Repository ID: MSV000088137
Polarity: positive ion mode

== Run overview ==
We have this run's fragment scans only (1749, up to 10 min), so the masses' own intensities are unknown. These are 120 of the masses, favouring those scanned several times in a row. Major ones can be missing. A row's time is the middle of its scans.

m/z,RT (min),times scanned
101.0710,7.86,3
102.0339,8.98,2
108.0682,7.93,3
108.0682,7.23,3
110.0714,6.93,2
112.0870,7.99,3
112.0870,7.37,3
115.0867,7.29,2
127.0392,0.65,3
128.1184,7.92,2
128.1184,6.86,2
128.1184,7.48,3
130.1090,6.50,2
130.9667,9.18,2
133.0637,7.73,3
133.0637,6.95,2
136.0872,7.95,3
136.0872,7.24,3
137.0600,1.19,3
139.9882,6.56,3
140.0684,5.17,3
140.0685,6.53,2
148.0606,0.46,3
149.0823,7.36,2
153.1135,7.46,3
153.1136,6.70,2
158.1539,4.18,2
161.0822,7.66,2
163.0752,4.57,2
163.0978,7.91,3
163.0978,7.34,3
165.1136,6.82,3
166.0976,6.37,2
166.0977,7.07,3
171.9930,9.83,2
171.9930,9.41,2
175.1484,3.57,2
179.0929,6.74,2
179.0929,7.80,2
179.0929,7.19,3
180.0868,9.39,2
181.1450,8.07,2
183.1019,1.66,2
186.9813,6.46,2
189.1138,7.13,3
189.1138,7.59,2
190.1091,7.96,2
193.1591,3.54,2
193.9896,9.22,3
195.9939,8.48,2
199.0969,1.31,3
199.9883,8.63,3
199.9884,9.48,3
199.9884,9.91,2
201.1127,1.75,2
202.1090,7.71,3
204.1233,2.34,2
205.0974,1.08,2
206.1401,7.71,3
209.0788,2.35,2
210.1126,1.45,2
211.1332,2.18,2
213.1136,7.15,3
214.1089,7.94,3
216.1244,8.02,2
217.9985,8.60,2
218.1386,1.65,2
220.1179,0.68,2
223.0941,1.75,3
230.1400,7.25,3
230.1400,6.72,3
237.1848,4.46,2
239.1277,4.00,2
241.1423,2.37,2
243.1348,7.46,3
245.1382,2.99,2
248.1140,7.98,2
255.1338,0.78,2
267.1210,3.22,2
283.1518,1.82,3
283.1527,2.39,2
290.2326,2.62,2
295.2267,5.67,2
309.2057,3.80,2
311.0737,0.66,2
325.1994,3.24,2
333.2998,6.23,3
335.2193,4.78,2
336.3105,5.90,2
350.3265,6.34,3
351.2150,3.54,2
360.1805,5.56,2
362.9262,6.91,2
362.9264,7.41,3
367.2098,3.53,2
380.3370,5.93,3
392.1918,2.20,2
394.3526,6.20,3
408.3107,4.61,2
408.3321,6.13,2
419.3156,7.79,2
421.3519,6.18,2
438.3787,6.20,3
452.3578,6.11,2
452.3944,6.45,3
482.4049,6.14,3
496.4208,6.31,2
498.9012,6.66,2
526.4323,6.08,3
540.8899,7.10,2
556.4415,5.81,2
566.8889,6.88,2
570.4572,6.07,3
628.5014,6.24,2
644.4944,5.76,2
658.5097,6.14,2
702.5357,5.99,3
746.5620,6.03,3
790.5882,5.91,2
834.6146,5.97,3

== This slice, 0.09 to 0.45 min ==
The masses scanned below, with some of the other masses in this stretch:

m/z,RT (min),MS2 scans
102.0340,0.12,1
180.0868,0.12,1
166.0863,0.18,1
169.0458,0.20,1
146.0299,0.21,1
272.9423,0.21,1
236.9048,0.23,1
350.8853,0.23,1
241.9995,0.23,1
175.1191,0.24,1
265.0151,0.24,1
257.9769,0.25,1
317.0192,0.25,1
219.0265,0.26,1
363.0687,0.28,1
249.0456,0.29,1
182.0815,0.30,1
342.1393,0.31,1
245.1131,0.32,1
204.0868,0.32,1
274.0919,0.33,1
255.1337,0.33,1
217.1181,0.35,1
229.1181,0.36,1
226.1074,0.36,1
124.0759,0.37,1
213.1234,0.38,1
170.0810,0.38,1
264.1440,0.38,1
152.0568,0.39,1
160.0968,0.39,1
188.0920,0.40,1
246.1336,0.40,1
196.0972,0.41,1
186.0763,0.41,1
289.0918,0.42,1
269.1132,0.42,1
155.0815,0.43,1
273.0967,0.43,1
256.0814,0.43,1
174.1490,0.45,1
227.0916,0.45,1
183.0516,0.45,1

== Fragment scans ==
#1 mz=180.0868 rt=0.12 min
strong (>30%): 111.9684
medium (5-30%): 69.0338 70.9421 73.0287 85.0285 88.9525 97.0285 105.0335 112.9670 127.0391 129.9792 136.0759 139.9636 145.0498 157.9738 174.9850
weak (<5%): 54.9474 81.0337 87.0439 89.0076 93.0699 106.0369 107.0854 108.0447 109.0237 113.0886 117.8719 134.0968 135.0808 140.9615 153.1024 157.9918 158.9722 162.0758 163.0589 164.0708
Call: Best ion formula, uncertain: C6H14NO5+. Some main peaks are unassigned, so the spectrum may be mixed.

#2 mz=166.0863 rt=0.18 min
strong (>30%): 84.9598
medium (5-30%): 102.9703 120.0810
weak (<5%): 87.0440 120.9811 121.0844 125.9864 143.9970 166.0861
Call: The ion is C9H12NO2+. Some main peaks are unassigned, so the spectrum may be mixed.

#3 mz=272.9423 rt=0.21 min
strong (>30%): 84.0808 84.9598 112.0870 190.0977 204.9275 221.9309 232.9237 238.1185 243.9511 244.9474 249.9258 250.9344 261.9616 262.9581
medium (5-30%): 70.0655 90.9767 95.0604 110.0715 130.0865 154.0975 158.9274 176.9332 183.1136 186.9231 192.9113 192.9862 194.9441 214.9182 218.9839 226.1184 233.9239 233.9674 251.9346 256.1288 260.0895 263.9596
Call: Likely inorganic or metal-containing ion.

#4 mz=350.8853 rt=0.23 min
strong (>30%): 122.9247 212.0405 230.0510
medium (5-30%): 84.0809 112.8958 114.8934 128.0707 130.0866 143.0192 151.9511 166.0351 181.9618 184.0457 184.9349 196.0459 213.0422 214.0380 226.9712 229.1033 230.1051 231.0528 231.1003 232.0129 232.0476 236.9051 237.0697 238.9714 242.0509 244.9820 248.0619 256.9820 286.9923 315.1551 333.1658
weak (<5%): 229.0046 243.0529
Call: Likely inorganic or metal-containing ion. This scan alone may not settle the call.

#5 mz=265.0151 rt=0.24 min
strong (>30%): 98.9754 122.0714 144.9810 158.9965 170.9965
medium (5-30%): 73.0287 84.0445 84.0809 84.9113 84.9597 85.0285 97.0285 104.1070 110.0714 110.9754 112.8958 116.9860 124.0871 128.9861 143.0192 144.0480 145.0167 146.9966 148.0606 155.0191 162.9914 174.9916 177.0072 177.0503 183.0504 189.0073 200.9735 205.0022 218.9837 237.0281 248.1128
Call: Likely calcium adduct ion: CaC12H10O3Na+.

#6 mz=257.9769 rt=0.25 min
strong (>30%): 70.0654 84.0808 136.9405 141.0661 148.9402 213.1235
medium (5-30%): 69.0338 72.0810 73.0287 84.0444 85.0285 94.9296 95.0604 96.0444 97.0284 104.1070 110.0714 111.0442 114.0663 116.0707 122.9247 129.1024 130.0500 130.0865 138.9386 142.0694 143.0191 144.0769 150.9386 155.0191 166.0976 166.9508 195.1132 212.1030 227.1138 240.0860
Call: Likely inorganic or metal-containing ion. This scan alone may not settle the call.

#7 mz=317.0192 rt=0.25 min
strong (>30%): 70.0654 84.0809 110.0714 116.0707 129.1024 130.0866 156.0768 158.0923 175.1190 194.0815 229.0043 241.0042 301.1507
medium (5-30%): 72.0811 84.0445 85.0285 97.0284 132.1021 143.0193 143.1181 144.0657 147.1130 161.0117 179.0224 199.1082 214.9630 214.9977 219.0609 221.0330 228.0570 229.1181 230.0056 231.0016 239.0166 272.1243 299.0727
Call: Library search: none. No confident formula. Fragments with one fitting formula: 116.0707 C5H10NO2+, 110.0714 C5H8N3+, 97.0284 C5H5O2+, 85.0285 C4H5O2+, 84.0809 C5H10N+, 84.0445 C4H6NO+, 72.0811 C4H10N+, 70.0654 C4H8N+. Commonly read as 110.0714 (histidine immonium), 84.0809 (lysine or pipecolate immonium), 84.0445 (glutamate or glutamine fragment), though other structures fit.

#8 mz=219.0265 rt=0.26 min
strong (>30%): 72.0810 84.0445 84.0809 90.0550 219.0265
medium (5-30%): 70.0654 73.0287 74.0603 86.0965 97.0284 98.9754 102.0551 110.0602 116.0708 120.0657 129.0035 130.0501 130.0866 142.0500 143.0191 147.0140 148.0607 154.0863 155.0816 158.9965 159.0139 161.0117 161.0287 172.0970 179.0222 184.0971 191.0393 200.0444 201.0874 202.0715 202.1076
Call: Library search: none. No confident formula. Fragments with one fitting formula: 142.0500 C6H8NO3+, 130.0501 C5H8NO3+, 102.0551 C4H8NO2+, 97.0284 C5H5O2+, 90.0550 C3H8NO2+, 84.0445 C4H6NO+, 74.0603 C3H8NO+, 73.0287 C3H5O2+, 70.0654 C4H8N+. Commonly read as 84.0445 (glutamate or glutamine fragment), though other structures fit.

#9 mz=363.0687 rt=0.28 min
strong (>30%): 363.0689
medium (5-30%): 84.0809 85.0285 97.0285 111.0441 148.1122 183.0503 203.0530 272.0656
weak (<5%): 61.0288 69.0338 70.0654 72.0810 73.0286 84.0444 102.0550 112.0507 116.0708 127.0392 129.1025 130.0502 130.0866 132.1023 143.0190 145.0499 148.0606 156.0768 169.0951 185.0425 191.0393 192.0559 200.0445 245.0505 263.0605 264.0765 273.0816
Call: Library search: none. No confident formula. Fragments with one fitting formula: 156.0768 C6H10N3O2+, 148.1122 C10H14N+, 148.0606 C5H10NO4+, 145.0499 C6H9O4+, 132.1023 C6H14NO2+, 130.0866 C6H12NO2+, 130.0502 C5H8NO3+, 129.1025 C6H13N2O+, 127.0392 C6H7O3+, 116.0708 C5H10NO2+, 112.0507 C4H6N3O+, 111.0441 C6H7O2+, 102.0550 C4H8NO2+, 97.0285 C5H5O2+, 85.0285 C4H5O2+, 84.0809 C5H10N+, 84.0444 C4H6NO+, 73.0286 C3H5O2+, 72.0810 C4H10N+, 70.0654 C4H8N+, 69.0338 C4H5O+, 61.0288 C2H5O2+. Commonly read as 84.0809 (lysine or pipecolate immonium), 84.0444 (glutamate or glutamine fragment), 70.0654 (proline immonium), though other structures fit.

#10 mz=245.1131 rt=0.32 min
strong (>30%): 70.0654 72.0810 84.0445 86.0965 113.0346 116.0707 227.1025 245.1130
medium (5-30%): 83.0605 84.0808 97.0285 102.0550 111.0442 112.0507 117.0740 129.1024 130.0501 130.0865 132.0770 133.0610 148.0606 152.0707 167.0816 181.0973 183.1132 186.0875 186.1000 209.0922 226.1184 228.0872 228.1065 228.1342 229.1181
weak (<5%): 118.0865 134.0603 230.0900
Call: Tentatively Glu-Pro, NC(CCC(=O)O)C(=O)N1CCCC1C(=O)O or a related isomer (C10H16N2O5, [M+H]+).
Assigned peaks: 245.1130: C10H17N2O5+ precursor; 228.0872: C10H14NO5+ loss of NH3; 227.1025: C10H15N2O4+ loss of H2O; 209.0922: C10H13N2O3+ loss of 2 H2O; 183.1132: C9H15N2O2+ loss of CH2O3; 181.0973: C9H13N2O2+ loss of CH2O2 + H2O; 167.0816: C8H11N2O2+ loss of C2H6O3; 152.0707: C8H10NO2+ loss of C2H7NO3; 148.0606: C5H10NO4+ loss of C5H7NO; 134.0603: C8H8NO+; 133.0610: C4H9N2O3+ loss of C6H8O2; 130.0865: C6H12NO2+ loss of C4H5NO3; 130.0501: C5H8NO3+ loss of C5H9NO2; 129.1024: C6H13N2O+ loss of C4H4O4; 116.0707: C5H10NO2+ loss of C5H7NO3; 113.0346: C4H5N2O2+ loss of C6H12O3; 111.0442: C6H7O2+ loss of C4H10N2O3; 102.0550: C4H8NO2+ loss of C6H9NO3; 97.0285: C5H5O2+ loss of C5H12N2O3; 86.0965: C5H12N+ loss of C5H5NO5; 84.0808: C5H10N+ loss of C5H7NO5; 84.0445: C4H6NO+ loss of C6H11NO4; 83.0605: C4H7N2+ loss of C6H10O5; 72.0810: C4H10N+ loss of C6H7NO5; 70.0654: C4H8N+ loss of C6H9NO5

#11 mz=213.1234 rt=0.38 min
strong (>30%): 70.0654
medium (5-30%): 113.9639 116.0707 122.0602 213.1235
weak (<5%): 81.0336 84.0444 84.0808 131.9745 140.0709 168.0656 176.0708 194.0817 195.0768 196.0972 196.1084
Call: The ion is C10H17N2O3+.
Assigned peaks: 213.1235: C10H17N2O3+ precursor; 122.0602: C7H8NO+ loss of C3H9NO2; 116.0707: C5H10NO2+ loss of C5H7NO; 84.0808: C5H10N+ loss of C5H7NO3; 70.0654: C4H8N+ loss of C6H9NO3

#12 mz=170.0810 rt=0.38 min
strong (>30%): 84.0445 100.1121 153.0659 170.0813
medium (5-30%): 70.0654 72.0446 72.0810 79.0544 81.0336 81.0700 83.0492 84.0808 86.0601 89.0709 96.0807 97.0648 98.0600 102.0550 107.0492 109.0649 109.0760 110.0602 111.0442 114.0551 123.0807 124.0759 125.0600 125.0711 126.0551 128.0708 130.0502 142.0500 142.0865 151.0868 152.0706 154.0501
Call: The ion is C8H12NO3+.
Assigned peaks: 170.0813: C8H12NO3+ precursor; 154.0501: C7H8NO3+ loss of CH4; 152.0706: C8H10NO2+ loss of H2O; 142.0865: C7H12NO2+ loss of CO; 142.0500: C6H8NO3+ loss of C2H4; 130.0502: C5H8NO3+ loss of C3H4; 128.0708: C6H10NO2+ loss of C2H2O; 126.0551: C6H8NO2+ loss of C2H4O; 125.0600: C7H9O2+ loss of CH3NO; 124.0759: C7H10NO+ loss of CH2O2; 114.0551: C5H8NO2+ loss of C3H4O; 111.0442: C6H7O2+ loss of C2H5NO; 110.0602: C6H8NO+ loss of C2H4O2; 109.0649: C7H9O+ loss of CH3NO2; 107.0492: C7H7O+ loss of CH5NO2; 102.0550: C4H8NO2+ loss of C4H4O; 98.0600: C5H8NO+ loss of C3H4O2; 97.0648: C6H9O+ loss of C2H3NO2; 96.0807: C6H10N+ loss of C2H2O3; 86.0601: C4H8NO+ loss of C4H4O2; 84.0808: C5H10N+ loss of C3H2O3; 84.0445: C4H6NO+ loss of C4H6O2; 83.0492: C5H7O+ loss of C3H5NO2; 81.0700: C6H9+ loss of C2H3NO3; 81.0336: C5H5O+ loss of C3H7NO2; 79.0544: C6H7+ loss of C2H5NO3; 72.0810: C4H10N+ loss of C4H2O3; 72.0446: C3H6NO+ loss of C5H6O2; 70.0654: C4H8N+ loss of C4H4O3

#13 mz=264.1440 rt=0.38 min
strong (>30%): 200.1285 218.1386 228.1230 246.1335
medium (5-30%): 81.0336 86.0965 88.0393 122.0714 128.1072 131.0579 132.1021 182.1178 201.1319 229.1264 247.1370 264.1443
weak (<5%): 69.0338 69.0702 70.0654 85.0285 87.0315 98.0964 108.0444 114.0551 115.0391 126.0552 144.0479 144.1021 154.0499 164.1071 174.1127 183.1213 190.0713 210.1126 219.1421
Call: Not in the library, but it fragments like a known compound (CC(C)CC(NC(C=O)C(O)C(O)C(O)CO)C(=O)O) offset by -30.0106 = -CH2O. So [M+H]+ of C11H21NO6. Treat the relationship as a lead only.
Assigned peaks: 264.1443: C11H22NO6+ precursor; 246.1335: C11H20NO5+ loss of H2O; 228.1230: C11H18NO4+ loss of 2 H2O; 218.1386: C10H20NO4+ loss of CH2O2; 210.1126: C11H16NO3+ loss of 3 H2O; 200.1285: C10H18NO3+ loss of CH2O2 + H2O; 190.0713: C7H12NO5+ loss of C4H10O; 182.1178: C10H16NO2+; 174.1127: C8H16NO3+ loss of C3H6O3; 164.1071: C10H14NO+; 144.1021: C7H14NO2+ loss of C4H8O4; 132.1021: C6H14NO2+ loss of C5H8O4; 128.1072: C7H14NO+ loss of C4H8O5; 126.0552: C6H8NO2+; 114.0551: C5H8NO2+ loss of C6H14O4; 98.0964: C6H12N+ loss of C5H10O6; 88.0393: C3H6NO2+ loss of C8H16O4; 86.0965: C5H12N+ loss of C6H10O6; 85.0285: C4H5O2+ loss of C7H17NO4; 69.0338: C4H5O+ loss of C7H17NO5

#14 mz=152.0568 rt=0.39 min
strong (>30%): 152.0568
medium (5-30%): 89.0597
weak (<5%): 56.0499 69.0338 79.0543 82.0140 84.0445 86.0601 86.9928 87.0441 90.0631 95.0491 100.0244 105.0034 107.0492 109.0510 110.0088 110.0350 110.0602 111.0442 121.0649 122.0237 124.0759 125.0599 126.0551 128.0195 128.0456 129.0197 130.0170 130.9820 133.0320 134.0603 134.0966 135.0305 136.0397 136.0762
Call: The ion is C5H6N5O+.

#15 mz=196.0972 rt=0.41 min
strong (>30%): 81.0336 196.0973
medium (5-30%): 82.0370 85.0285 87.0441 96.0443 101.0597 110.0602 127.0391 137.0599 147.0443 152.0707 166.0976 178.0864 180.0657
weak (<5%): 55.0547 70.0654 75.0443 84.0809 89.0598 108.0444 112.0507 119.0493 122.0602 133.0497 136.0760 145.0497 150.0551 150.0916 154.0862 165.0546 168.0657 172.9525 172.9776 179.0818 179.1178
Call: The ion is C10H14NO3+.
Assigned peaks: 196.0973: C10H14NO3+ precursor; 180.0657: C9H10NO3+ loss of CH4; 178.0864: C10H12NO2+ loss of H2O; 152.0707: C8H10NO2+ loss of C2H4O; 150.0916: C9H12NO+ loss of CH2O2; 147.0443: C9H7O2+; 137.0599: C8H9O2+ loss of C2H5NO; 136.0760: C8H10NO+ loss of C2H4O2; 127.0391: C6H7O3+ loss of C4H7N; 110.0602: C6H8NO+ loss of C4H6O2; 101.0597: C5H9O2+ loss of C5H5NO; 96.0443: C5H6NO+ loss of C5H8O2; 87.0441: C4H7O2+ loss of C6H7NO; 85.0285: C4H5O2+ loss of C6H9NO; 81.0336: C5H5O+ loss of C5H9NO2
Possible structures (probability): 25% 1-(furan-2-ylmethyl)pyrrolidine-2-carboxylic acid, O=C(O)C1CCCN1Cc1ccco1 as [M+H]+; 7% Difurfuryl ether, c1coc(COCc2ccco2)c1 as [M+NH4]+; 68% none of these

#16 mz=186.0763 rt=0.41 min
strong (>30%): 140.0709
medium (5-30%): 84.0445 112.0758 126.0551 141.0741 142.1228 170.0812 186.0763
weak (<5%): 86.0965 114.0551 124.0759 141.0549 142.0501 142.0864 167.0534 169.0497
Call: The ion is C8H12NO4+.
Assigned peaks: 186.0763: C8H12NO4+ precursor; 142.0864: C7H12NO2+ loss of CO2; 140.0709: C7H10NO2+ loss of CH2O2; 126.0551: C6H8NO2+ loss of C2H4O2; 112.0758: C6H10NO+ loss of C2H2O3; 84.0445: C4H6NO+ loss of C4H6O3
Possible structures for C8H11NO4 [M+H]+ (probability): 23% 1-(2-oxopropanoyl)pyrrolidine-2-carboxylic acid, CC(=O)C(=O)N1CCCC1C(=O)O; 77% none of these

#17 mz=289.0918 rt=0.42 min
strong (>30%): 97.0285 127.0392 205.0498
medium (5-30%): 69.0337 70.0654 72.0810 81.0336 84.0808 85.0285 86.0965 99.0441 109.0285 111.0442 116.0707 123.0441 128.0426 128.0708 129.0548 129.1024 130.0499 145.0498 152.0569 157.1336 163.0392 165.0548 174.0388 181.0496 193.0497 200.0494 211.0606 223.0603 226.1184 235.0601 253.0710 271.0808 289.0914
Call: Level 4: C12H16O8 | [M+H]+.
Assigned peaks: 289.0914: C12H17O8+ precursor; 271.0808: C12H15O7+ loss of H2O; 253.0710: C12H13O6+ loss of 2 H2O; 235.0601: C12H11O5+ loss of 3 H2O; 223.0603: C11H11O5+; 211.0606: C10H11O5+ loss of C2H6O3; 205.0498: C11H9O4+; 193.0497: C10H9O4+; 181.0496: C9H9O4+ loss of C3H8O4; 165.0548: C9H9O3+ loss of C3H8O5; 163.0392: C9H7O3+; 145.0498: C6H9O4+ loss of C6H8O4; 129.0548: C6H9O3+ loss of C6H8O5; 127.0392: C6H7O3+ loss of C6H10O5; 123.0441: C7H7O2+ loss of C5H10O6; 111.0442: C6H7O2+ loss of C6H10O6; 109.0285: C6H5O2+ loss of C6H12O6; 99.0441: C5H7O2+ loss of C7H10O6; 97.0285: C5H5O2+ loss of C7H12O6; 85.0285: C4H5O2+; 81.0336: C5H5O+; 69.0337: C4H5O+

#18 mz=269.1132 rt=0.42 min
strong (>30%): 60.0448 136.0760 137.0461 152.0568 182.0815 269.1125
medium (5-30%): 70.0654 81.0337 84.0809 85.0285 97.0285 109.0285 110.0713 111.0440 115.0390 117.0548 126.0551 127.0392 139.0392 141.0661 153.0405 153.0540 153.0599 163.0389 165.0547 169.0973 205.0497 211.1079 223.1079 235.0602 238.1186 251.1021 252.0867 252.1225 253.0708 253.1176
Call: C12H17N2O5+; most likely C12H16N2O5 as [M+H]+. No structure assigned.
Assigned peaks: 269.1125: C12H17N2O5+ precursor; 252.0867: C12H14NO5+ loss of NH3; 251.1021: C12H15N2O4+ loss of H2O; 223.1079: C11H15N2O3+ loss of CH2O2; 211.1079: C10H15N2O3+ loss of C2H2O2; 205.0497: C11H9O4+; 182.0815: C9H12NO3+ loss of C3H5NO2; 169.0973: C8H13N2O2+ loss of C4H4O3; 165.0547: C9H9O3+ loss of C3H8N2O2; 163.0389: C9H7O3+ loss of C3H10N2O2; 153.0540: C8H9O3+ loss of C4H8N2O2; 141.0661: C6H9N2O2+ loss of C6H8O3; 139.0392: C7H7O3+ loss of C5H10N2O2; 136.0760: C8H10NO+ loss of C4H7NO4; 127.0392: C6H7O3+ loss of C6H10N2O2; 126.0551: C6H8NO2+ loss of C6H9NO3; 117.0548: C5H9O3+ loss of C7H8N2O2; 115.0390: C5H7O3+ loss of C7H10N2O2; 111.0440: C6H7O2+ loss of C6H10N2O3; 109.0285: C6H5O2+ loss of C6H12N2O3; 97.0285: C5H5O2+ loss of C7H12N2O3; 85.0285: C4H5O2+ loss of C8H12N2O3; 84.0809: C5H10N+ loss of C7H7NO5; 81.0337: C5H5O+ loss of C7H12N2O4; 70.0654: C4H8N+ loss of C8H9NO5; 60.0448: C2H6NO+
Possible structures for C12H16N2O5 [M+H]+ (probability): 20% Ser-Tyr, NC(CO)C(=O)NC(Cc1ccc(O)cc1)C(=O)O; 80% none of these

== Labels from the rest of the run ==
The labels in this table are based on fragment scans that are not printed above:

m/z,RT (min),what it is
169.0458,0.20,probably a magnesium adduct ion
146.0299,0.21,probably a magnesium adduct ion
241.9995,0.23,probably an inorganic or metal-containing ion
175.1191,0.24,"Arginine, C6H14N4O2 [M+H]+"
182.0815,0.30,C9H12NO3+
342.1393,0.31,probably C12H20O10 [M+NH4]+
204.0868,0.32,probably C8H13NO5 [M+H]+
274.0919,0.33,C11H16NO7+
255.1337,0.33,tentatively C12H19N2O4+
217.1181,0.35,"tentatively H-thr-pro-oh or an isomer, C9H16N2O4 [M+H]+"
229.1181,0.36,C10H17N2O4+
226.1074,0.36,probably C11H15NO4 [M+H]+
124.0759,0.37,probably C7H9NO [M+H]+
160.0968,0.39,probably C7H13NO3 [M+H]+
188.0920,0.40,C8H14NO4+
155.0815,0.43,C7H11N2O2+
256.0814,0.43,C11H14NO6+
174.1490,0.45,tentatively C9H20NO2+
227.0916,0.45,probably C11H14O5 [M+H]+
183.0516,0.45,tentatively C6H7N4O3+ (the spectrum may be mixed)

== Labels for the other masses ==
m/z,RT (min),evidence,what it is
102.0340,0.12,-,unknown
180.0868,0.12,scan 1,tentatively C6H14NO5+ (the spectrum may be mixed)
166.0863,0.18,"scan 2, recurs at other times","probably C9H12NO2+ (the spectrum may be mixed) (perhaps background, or a peak's tail)"
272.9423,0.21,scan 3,probably an inorganic or metal-containing ion
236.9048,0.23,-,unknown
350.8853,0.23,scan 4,probably an inorganic or metal-containing ion
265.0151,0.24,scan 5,probably a calcium adduct ion
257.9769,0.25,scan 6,probably an inorganic or metal-containing ion
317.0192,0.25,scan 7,unknown
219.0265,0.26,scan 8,unknown
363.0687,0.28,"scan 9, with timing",probably [M+K]+ of the molecule that gives 342.1393 (C12H20O10)
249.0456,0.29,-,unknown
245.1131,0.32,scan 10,"tentatively Glu-Pro or an isomer, C10H16N2O5 [M+H]+"
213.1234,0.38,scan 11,C10H17N2O3+
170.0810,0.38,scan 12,C8H12NO3+
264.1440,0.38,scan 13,probably C11H21NO6 [M+H]+
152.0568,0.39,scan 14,probably C5H6N5O+
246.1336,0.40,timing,probably [M+H-H2O]+ of the molecule that gives 264.1440 (C11H21NO6)
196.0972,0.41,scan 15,C10H14NO3+
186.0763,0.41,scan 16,C8H12NO4+
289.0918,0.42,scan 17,probably C12H16O8 [M+H]+
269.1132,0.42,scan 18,probably C12H16N2O5 [M+H]+
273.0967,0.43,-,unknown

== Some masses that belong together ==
- At 0.31 min, 2 masses probably come from one molecule, C12H20O10: 342.1393 [M+NH4]+ and 363.0687 [M+K]+.
- At 0.38 min, 2 masses probably come from one molecule, C11H21NO6: 264.1440 [M+H]+ and 246.1336 [M+H-H2O]+.